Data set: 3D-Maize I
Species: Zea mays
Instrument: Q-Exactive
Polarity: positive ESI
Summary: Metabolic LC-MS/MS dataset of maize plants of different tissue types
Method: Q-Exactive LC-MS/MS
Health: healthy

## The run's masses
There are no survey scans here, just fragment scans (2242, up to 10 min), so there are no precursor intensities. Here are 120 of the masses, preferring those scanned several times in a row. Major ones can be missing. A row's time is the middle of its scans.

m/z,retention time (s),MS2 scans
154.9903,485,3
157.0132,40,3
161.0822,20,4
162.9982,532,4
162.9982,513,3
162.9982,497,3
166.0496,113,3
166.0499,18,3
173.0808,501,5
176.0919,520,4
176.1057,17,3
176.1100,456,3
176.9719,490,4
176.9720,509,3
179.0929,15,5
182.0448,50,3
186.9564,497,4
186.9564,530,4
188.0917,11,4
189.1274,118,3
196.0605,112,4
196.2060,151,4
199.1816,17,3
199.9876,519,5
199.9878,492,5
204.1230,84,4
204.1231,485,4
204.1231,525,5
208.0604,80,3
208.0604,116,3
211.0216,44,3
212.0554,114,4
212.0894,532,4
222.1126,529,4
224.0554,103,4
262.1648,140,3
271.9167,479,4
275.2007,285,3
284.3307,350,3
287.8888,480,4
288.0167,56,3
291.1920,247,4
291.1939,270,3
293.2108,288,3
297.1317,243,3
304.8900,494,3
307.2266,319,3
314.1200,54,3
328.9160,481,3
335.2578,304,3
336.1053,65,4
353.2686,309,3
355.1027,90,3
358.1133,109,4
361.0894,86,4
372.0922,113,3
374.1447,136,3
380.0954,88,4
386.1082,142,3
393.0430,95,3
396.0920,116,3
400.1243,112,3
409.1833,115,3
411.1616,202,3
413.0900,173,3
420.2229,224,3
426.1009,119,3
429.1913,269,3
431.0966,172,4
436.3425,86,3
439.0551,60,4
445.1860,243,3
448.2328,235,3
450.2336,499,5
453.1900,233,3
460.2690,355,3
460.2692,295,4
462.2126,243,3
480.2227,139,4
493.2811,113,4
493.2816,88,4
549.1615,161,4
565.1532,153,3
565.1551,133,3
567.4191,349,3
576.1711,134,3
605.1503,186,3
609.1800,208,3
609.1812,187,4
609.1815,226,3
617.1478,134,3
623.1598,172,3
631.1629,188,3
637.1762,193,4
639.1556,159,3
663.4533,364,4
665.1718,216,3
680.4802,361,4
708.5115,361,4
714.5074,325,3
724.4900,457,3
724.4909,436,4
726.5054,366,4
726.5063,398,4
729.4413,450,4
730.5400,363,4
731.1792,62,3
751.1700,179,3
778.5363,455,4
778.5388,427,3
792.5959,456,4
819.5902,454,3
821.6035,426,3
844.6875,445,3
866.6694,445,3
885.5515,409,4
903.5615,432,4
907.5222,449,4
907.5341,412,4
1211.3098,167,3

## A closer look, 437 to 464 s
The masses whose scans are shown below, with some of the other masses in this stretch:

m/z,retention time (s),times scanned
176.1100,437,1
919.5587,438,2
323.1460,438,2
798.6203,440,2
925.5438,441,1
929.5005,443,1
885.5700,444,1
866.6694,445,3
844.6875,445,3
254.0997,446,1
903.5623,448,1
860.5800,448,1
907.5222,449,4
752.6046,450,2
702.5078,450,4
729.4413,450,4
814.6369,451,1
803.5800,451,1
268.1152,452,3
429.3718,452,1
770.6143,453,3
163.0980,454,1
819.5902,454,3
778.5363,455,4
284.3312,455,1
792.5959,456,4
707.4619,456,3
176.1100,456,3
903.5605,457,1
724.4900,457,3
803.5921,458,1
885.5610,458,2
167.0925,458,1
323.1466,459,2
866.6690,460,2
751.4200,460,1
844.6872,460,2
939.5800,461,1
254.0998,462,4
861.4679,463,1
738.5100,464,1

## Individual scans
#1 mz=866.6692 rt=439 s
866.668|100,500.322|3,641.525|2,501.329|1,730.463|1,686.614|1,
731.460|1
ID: Likely formula C48H93NO10 ([M+Na]+, ion C48H93NNaO10+).

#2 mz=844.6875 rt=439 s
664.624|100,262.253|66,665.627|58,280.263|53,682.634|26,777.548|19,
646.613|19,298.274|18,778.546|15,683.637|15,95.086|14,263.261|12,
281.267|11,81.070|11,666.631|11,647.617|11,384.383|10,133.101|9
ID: Appears at about the same time as scan 1, and the two masses fit one molecule, C48H93NO10, as [M+Na]+ there and [M+H]+ here. A weak lead: HexCer 42:1;O4, C48H93NO10, [M+H]+.
Peak formulas, by exact mass: 81.070: C6H9+ | 95.086: C7H11+ | 133.101: C10H13+ | 262.253: C18H32N+ | 280.263: C18H34NO+ | 298.274: C18H36NO2+ | 384.383: C24H50NO2+ | 646.613: C42H80NO3+ (loss of C6H14O7) | 664.624: C42H82NO4+ (loss of C6H12O6) | 665.627: C46H81O2+ | 682.634: C42H84NO5+ (loss of C6H10O5) | 683.637: C46H83O3+

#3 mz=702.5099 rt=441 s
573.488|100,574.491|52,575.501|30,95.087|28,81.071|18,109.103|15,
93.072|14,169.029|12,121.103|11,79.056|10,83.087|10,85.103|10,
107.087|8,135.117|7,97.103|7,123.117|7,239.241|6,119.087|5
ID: Likely formula C38H69O8P ([M+NH4]+, ion C38H73NO8P+). This scan alone may not settle the call.
Peak formulas, by exact mass: 123.117: C9H15+ | 135.117: C10H15+ | 573.488: C37H65O4+

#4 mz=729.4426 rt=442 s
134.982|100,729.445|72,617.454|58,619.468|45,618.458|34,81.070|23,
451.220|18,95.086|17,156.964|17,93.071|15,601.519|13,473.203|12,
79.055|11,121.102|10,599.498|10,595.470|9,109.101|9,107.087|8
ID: Fragments with one fitting formula: 121.102 C9H13+, 109.101 C8H13+, 95.086 C7H11+, 93.071 C7H9+, 81.070 C6H9+, 79.055 C6H7+. No confident formula. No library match.

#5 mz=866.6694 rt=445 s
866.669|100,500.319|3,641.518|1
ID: Elutes with scan 2, and together they fit one molecule, C48H93NO10, as [M+H]+ there and [M+Na]+ here. That would make the ion C48H93NNaO10+.
Peak formulas, by exact mass: 500.319: C24H47NNaO8+ | 866.669: precursor

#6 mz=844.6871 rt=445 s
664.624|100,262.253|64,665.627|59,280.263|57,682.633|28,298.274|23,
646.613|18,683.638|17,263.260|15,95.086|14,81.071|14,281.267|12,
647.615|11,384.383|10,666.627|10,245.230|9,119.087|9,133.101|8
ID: Comes out with scan 1, and together they fit one molecule, C48H93NO10, as [M+Na]+ there and [M+H]+ here. A weak lead: HexCer 42:1;O4, C48H93NO10, [M+H]+.
Peak formulas, by exact mass: 81.071: C6H9+ | 95.086: C7H11+ | 133.101: C10H13+ | 262.253: C18H32N+ | 280.263: C18H34NO+ | 298.274: C18H36NO2+ | 384.383: C24H50NO2+ | 646.613: C42H80NO3+ (loss of C6H14O7) | 647.615: C46H79O+ | 664.624: C42H82NO4+ (loss of C6H12O6) | 665.627: C46H81O2+ | 682.633: C42H84NO5+ (loss of C6H10O5) | 683.638: C46H83O3+

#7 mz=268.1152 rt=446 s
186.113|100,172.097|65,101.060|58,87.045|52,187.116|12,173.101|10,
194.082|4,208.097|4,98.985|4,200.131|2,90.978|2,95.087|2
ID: Likely formula C11H19NO5 ([M+Na]+, ion C11H19NNaO5+). Class: Carboxylic acids and derivatives. Another ion of the same compound would help confirm this.
Peak formulas, by exact mass: 87.045: C4H7O2+ (loss of C7H12NNaO3) | 101.060: C5H9O2+ (loss of C6H10NNaO3) | 172.097: C8H14NO3+ (loss of C3H5NaO2) | 186.113: C9H16NO3+ (loss of C2H3NaO2) | 194.082: C10H12NO3+ | 208.097: C11H14NO3+

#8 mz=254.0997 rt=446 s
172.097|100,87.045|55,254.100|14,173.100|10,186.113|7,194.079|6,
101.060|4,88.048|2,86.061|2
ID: Tentatively 2-[acetyl(2-acetyloxyethyl)amino]ethyl acetate, CC(=O)OCCN(CCOC(C)=O)C(C)=O (C10H17NO5, [M+Na]+). Class: Carboxylic acids and derivatives.
Ranked candidates for C10H17NO5 [M+Na]+: 0.65 2-[acetyl(2-acetyloxyethyl)amino]ethyl acetate, CC(=O)OCCN(CCOC(C)=O)C(C)=O | 0.35 none of these
Peak formulas, by exact mass: 87.045: C4H7O2+ (loss of C6H10NNaO3) | 101.060: C5H9O2+ (loss of C5H8NNaO3) | 172.097: C8H14NO3+ (loss of C2H3NaO2) | 186.113: C9H16NO3+ (loss of CHNaO2) | 194.079: C8H13NNaO3+ (loss of C2H4O2) | 254.100: precursor

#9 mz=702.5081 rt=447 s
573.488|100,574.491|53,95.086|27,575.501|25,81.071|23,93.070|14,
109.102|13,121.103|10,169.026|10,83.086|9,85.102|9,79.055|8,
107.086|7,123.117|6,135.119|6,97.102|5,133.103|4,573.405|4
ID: Tentative composition C38H73NO8P+.
Peak formulas, by exact mass: 79.055: C6H7+ | 81.071: C6H9+ | 83.086: C6H11+ | 85.102: C6H13+ | 93.070: C7H9+ | 95.086: C7H11+ | 97.102: C7H13+ | 107.086: C8H11+ | 109.102: C8H13+ | 123.117: C9H15+ | 169.026: C4H10O5P+ | 573.488: C37H65O4+

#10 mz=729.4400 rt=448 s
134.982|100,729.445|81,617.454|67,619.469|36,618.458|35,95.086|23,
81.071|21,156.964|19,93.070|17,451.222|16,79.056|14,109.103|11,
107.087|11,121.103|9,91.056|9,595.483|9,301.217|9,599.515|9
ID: Fragments with one fitting formula: 95.086 C7H11+, 93.070 C7H9+, 81.071 C6H9+. No confident formula. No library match.

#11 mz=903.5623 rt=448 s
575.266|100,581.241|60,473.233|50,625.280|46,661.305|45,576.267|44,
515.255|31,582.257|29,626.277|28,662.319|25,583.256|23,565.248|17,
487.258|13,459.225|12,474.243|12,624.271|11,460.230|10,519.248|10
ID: Tentative composition C55H75N4O7+. This scan alone may not settle the call.
Peak formulas, by exact mass: 459.225: C23H31N4O6+ | 460.230: C23H32N4O6+• | 474.243: C33H32NO2+ | 515.255: C31H35N2O5+ | 519.248: C30H35N2O6+ | 565.248: C33H33N4O5+ | 575.266: C35H35N4O4+ | 581.241: C33H33N4O6+ | 583.256: C33H35N4O6+ | 624.271: C36H38N3O7+ | 625.280: C36H39N3O7+• | 626.277: C35H38N4O7+• | 661.305: C39H41N4O6+

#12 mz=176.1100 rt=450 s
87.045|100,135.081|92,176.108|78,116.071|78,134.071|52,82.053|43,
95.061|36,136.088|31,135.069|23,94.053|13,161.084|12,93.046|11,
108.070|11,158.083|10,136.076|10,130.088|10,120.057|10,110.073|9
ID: No confident formula. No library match.

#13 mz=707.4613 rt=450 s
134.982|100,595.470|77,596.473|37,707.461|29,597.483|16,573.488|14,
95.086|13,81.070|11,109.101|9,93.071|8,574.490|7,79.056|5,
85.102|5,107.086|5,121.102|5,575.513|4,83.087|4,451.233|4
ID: [M+Na]+ of C38H69O8P; a weak lead is CCCCCC=CCC=CCCCCCCCC(=O)OC(COC(=O)CCCCCCCC=CCCCCCC)COP(=O)(O)OC or something close to it. Class: Glycerophospholipids. Another ion of the same compound would help confirm this.
Peak formulas, by exact mass: 81.070: C6H9+ | 85.102: C6H13+ | 95.086: C7H11+ | 107.086: C8H11+ | 109.101: C8H13+ | 121.102: C9H13+ | 134.982: CH5NaO4P+ | 707.461: precursor

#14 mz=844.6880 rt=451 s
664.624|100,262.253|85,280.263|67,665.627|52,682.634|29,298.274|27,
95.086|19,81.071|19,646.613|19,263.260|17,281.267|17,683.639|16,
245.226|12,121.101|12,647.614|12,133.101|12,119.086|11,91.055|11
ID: Comes out with scan 1, and the two masses fit one molecule, C48H93NO10, as [M+Na]+ there and [M+H]+ here. A weak lead: HexCer 42:1;O4, C48H93NO10, [M+H]+.
Peak formulas, by exact mass: 81.071: C6H9+ | 91.055: C7H7+ | 95.086: C7H11+ | 119.086: C9H11+ | 121.101: C9H13+ | 133.101: C10H13+ | 245.226: C18H29+ | 262.253: C18H32N+ | 280.263: C18H34NO+ | 298.274: C18H36NO2+ | 646.613: C42H80NO3+ (loss of C6H14O7) | 647.614: C46H79O+ | 664.624: C42H82NO4+ (loss of C6H12O6) | 665.627: C46H81O2+ | 682.634: C42H84NO5+ (loss of C6H10O5)

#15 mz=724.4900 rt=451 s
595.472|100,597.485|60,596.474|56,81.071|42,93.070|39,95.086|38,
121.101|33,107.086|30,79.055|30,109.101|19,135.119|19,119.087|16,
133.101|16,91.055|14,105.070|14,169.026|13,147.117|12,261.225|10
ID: [M+NH4]+ of C40H67O8P; probably CCC=CCC=CCC=CCCCCCCCC(=O)OCC(COP(=O)(O)OC)OC(=O)CCCCCCCC=CCC=CCC=CCC or a near isomer.
Peak formulas, by exact mass: 79.055: C6H7+ | 81.071: C6H9+ | 91.055: C7H7+ | 93.070: C7H9+ | 95.086: C7H11+ | 105.070: C8H9+ | 107.086: C8H11+ | 109.101: C8H13+ | 121.101: C9H13+ | 133.101: C10H13+ | 147.117: C11H15+ | 169.026: C4H10O5P+

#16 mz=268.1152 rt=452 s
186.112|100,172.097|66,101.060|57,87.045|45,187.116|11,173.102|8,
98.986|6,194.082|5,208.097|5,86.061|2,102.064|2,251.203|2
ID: Likely formula C11H19NO5 ([M+Na]+, ion C11H19NNaO5+). Class: Carboxylic acids and derivatives. Another ion of the same compound would help confirm this.
Peak formulas, by exact mass: 87.045: C4H7O2+ (loss of C7H12NNaO3) | 101.060: C5H9O2+ (loss of C6H10NNaO3) | 172.097: C8H14NO3+ (loss of C3H5NaO2) | 186.112: C9H16NO3+ (loss of C2H3NaO2) | 194.082: C10H12NO3+ | 208.097: C11H14NO3+

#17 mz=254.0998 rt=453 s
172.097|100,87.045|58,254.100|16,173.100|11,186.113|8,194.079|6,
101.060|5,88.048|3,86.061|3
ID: Tentatively 2-[acetyl(2-acetyloxyethyl)amino]ethyl acetate, CC(=O)OCCN(CCOC(C)=O)C(C)=O (C10H17NO5, [M+Na]+). Class: Carboxylic acids and derivatives.
Ranked candidates for C10H17NO5 [M+Na]+: 0.65 2-[acetyl(2-acetyloxyethyl)amino]ethyl acetate, CC(=O)OCCN(CCOC(C)=O)C(C)=O | 0.35 none of these
Peak formulas, by exact mass: 87.045: C4H7O2+ (loss of C6H10NNaO3) | 101.060: C5H9O2+ (loss of C5H8NNaO3) | 172.097: C8H14NO3+ (loss of C2H3NaO2) | 186.113: C9H16NO3+ (loss of CHNaO2) | 194.079: C8H13NNaO3+ (loss of C2H4O2) | 254.100: precursor

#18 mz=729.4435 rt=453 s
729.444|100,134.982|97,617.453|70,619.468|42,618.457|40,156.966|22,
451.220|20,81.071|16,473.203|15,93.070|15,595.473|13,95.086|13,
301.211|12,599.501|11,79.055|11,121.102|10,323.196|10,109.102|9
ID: [M+Na]+ of C40H67O8P; probably CCC=CCC=CCC=CCCCCCCCC(=O)OCC(COP(=O)(O)OC)OC(=O)CCCCCCCC=CCC=CCC=CCC or a near isomer. Class: Glycerophospholipids. This scan alone may not settle the call.
Ranked candidates for C40H67O8P [M+Na]+: 0.42 CCC=CCC=CCC=CCCCCCCCC(=O)OCC(COP(=O)(O)OC)OC(=O)CCCCCCCC=CCC=CCC=CCC | 0.06 CCC=CCC=CCC=CCC=CCCCCCCC(=O)OC(COC(=O)CCCCCCCC=CCC=CCCC)COP(=O)(O)OC | 0.52 none of these
Peak formulas, by exact mass: 79.055: C6H7+ | 93.070: C7H9+ | 95.086: C7H11+ | 109.102: C8H13+ | 121.102: C9H13+ | 134.982: CH5NaO4P+ | 156.966: C3H3NaO4P+ | 619.468: C39H64NaO4+ (loss of CH3O4P) | 729.444: precursor

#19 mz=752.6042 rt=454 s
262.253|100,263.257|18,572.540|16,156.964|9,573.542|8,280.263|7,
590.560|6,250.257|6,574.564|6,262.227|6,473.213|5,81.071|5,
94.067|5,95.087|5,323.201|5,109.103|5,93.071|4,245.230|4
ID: Likely formula C44H81NO8 ([M+H]+, ion C44H82NO8+). This scan alone may not settle the call.
Peak formulas, by exact mass: 262.253: C18H32N+ | 280.263: C18H34NO+ | 323.201: C22H27O2+ | 572.540: C38H70NO2+ (loss of C6H12O6)

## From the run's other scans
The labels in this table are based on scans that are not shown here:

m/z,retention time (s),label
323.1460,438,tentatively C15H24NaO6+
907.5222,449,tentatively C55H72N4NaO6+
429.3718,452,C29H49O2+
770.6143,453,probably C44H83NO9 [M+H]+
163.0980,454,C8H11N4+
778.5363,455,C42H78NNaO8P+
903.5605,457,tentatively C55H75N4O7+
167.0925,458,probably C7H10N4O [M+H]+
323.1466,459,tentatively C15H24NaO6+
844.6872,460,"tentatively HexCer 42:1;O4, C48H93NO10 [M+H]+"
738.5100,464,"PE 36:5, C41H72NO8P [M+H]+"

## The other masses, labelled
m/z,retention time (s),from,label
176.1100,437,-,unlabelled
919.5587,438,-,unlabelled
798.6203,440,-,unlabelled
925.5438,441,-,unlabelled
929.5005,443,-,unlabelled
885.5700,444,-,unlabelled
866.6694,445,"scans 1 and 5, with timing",probably [M+Na]+ of the molecule that gives 844.6875 (tentatively HexCer 42:1;O4)
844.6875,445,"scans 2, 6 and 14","tentatively HexCer 42:1;O4, C48H93NO10 [M+H]+"
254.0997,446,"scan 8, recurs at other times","tentatively 2-[acetyl(2-acetyloxyethyl)amino]ethyl acetate, C10H17NO5 [M+Na]+, usually a lab contaminant (perhaps background, or a peak's tail)"
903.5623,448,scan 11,tentatively C55H75N4O7+
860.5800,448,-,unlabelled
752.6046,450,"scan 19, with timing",probably [M+H-H2O]+ of the molecule that gives 770.6143 (C44H83NO9)
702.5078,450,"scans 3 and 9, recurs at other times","probably C38H69O8P [M+NH4]+ (perhaps background, or a peak's tail)"
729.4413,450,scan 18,"likely CCC=CCC=CCC=CCCCCCCCC(=O)OCC(COP(=O)(O)OC)OC(=O)CCCCCCCC=CCC=CCC=CCC or an isomer, C40H67O8P [M+Na]+"
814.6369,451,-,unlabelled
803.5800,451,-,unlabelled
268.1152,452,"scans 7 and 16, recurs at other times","probably C11H19NO5 [M+Na]+ (perhaps background, or a peak's tail)"
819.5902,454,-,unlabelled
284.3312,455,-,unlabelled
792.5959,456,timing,probably [M+Na]+ of the molecule that gives 770.6143 (C44H83NO9)
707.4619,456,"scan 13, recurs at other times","tentatively CCCCCC=CCC=CCCCCCCCC(=O)OC(COC(=O)CCCCCCCC=CCCCCCC)COP(=O)(O)OC or an isomer, C38H69O8P [M+Na]+ (perhaps background, or a peak's tail)"
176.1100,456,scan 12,unlabelled
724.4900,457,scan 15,"likely CCC=CCC=CCC=CCCCCCCCC(=O)OCC(COP(=O)(O)OC)OC(=O)CCCCCCCC=CCC=CCC=CCC or an isomer, C40H67O8P [M+NH4]+"
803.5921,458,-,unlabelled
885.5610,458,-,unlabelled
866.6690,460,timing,probably [M+Na]+ of the molecule that gives 844.6872 (tentatively HexCer 42:1;O4)
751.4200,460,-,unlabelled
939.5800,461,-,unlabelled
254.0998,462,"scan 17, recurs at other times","tentatively 2-[acetyl(2-acetyloxyethyl)amino]ethyl acetate, C10H17NO5 [M+Na]+, usually a lab contaminant (perhaps background, or a peak's tail)"
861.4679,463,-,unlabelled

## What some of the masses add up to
- At 445 s, 2 masses probably come from one molecule, tentatively HexCer 42:1;O4 (C48H93NO10): 844.6875 [M+H]+ and 866.6694 [M+Na]+.
- At 453 s, 3 masses probably come from one molecule, C44H83NO9: 770.6143 [M+H]+, 792.5959 [M+Na]+ and 752.6046 [M+H-H2O]+.
- At 460 s, 2 masses probably come from one molecule, tentatively HexCer 42:1;O4 (C48H93NO10): 844.6872 [M+H]+ and 866.6690 [M+Na]+.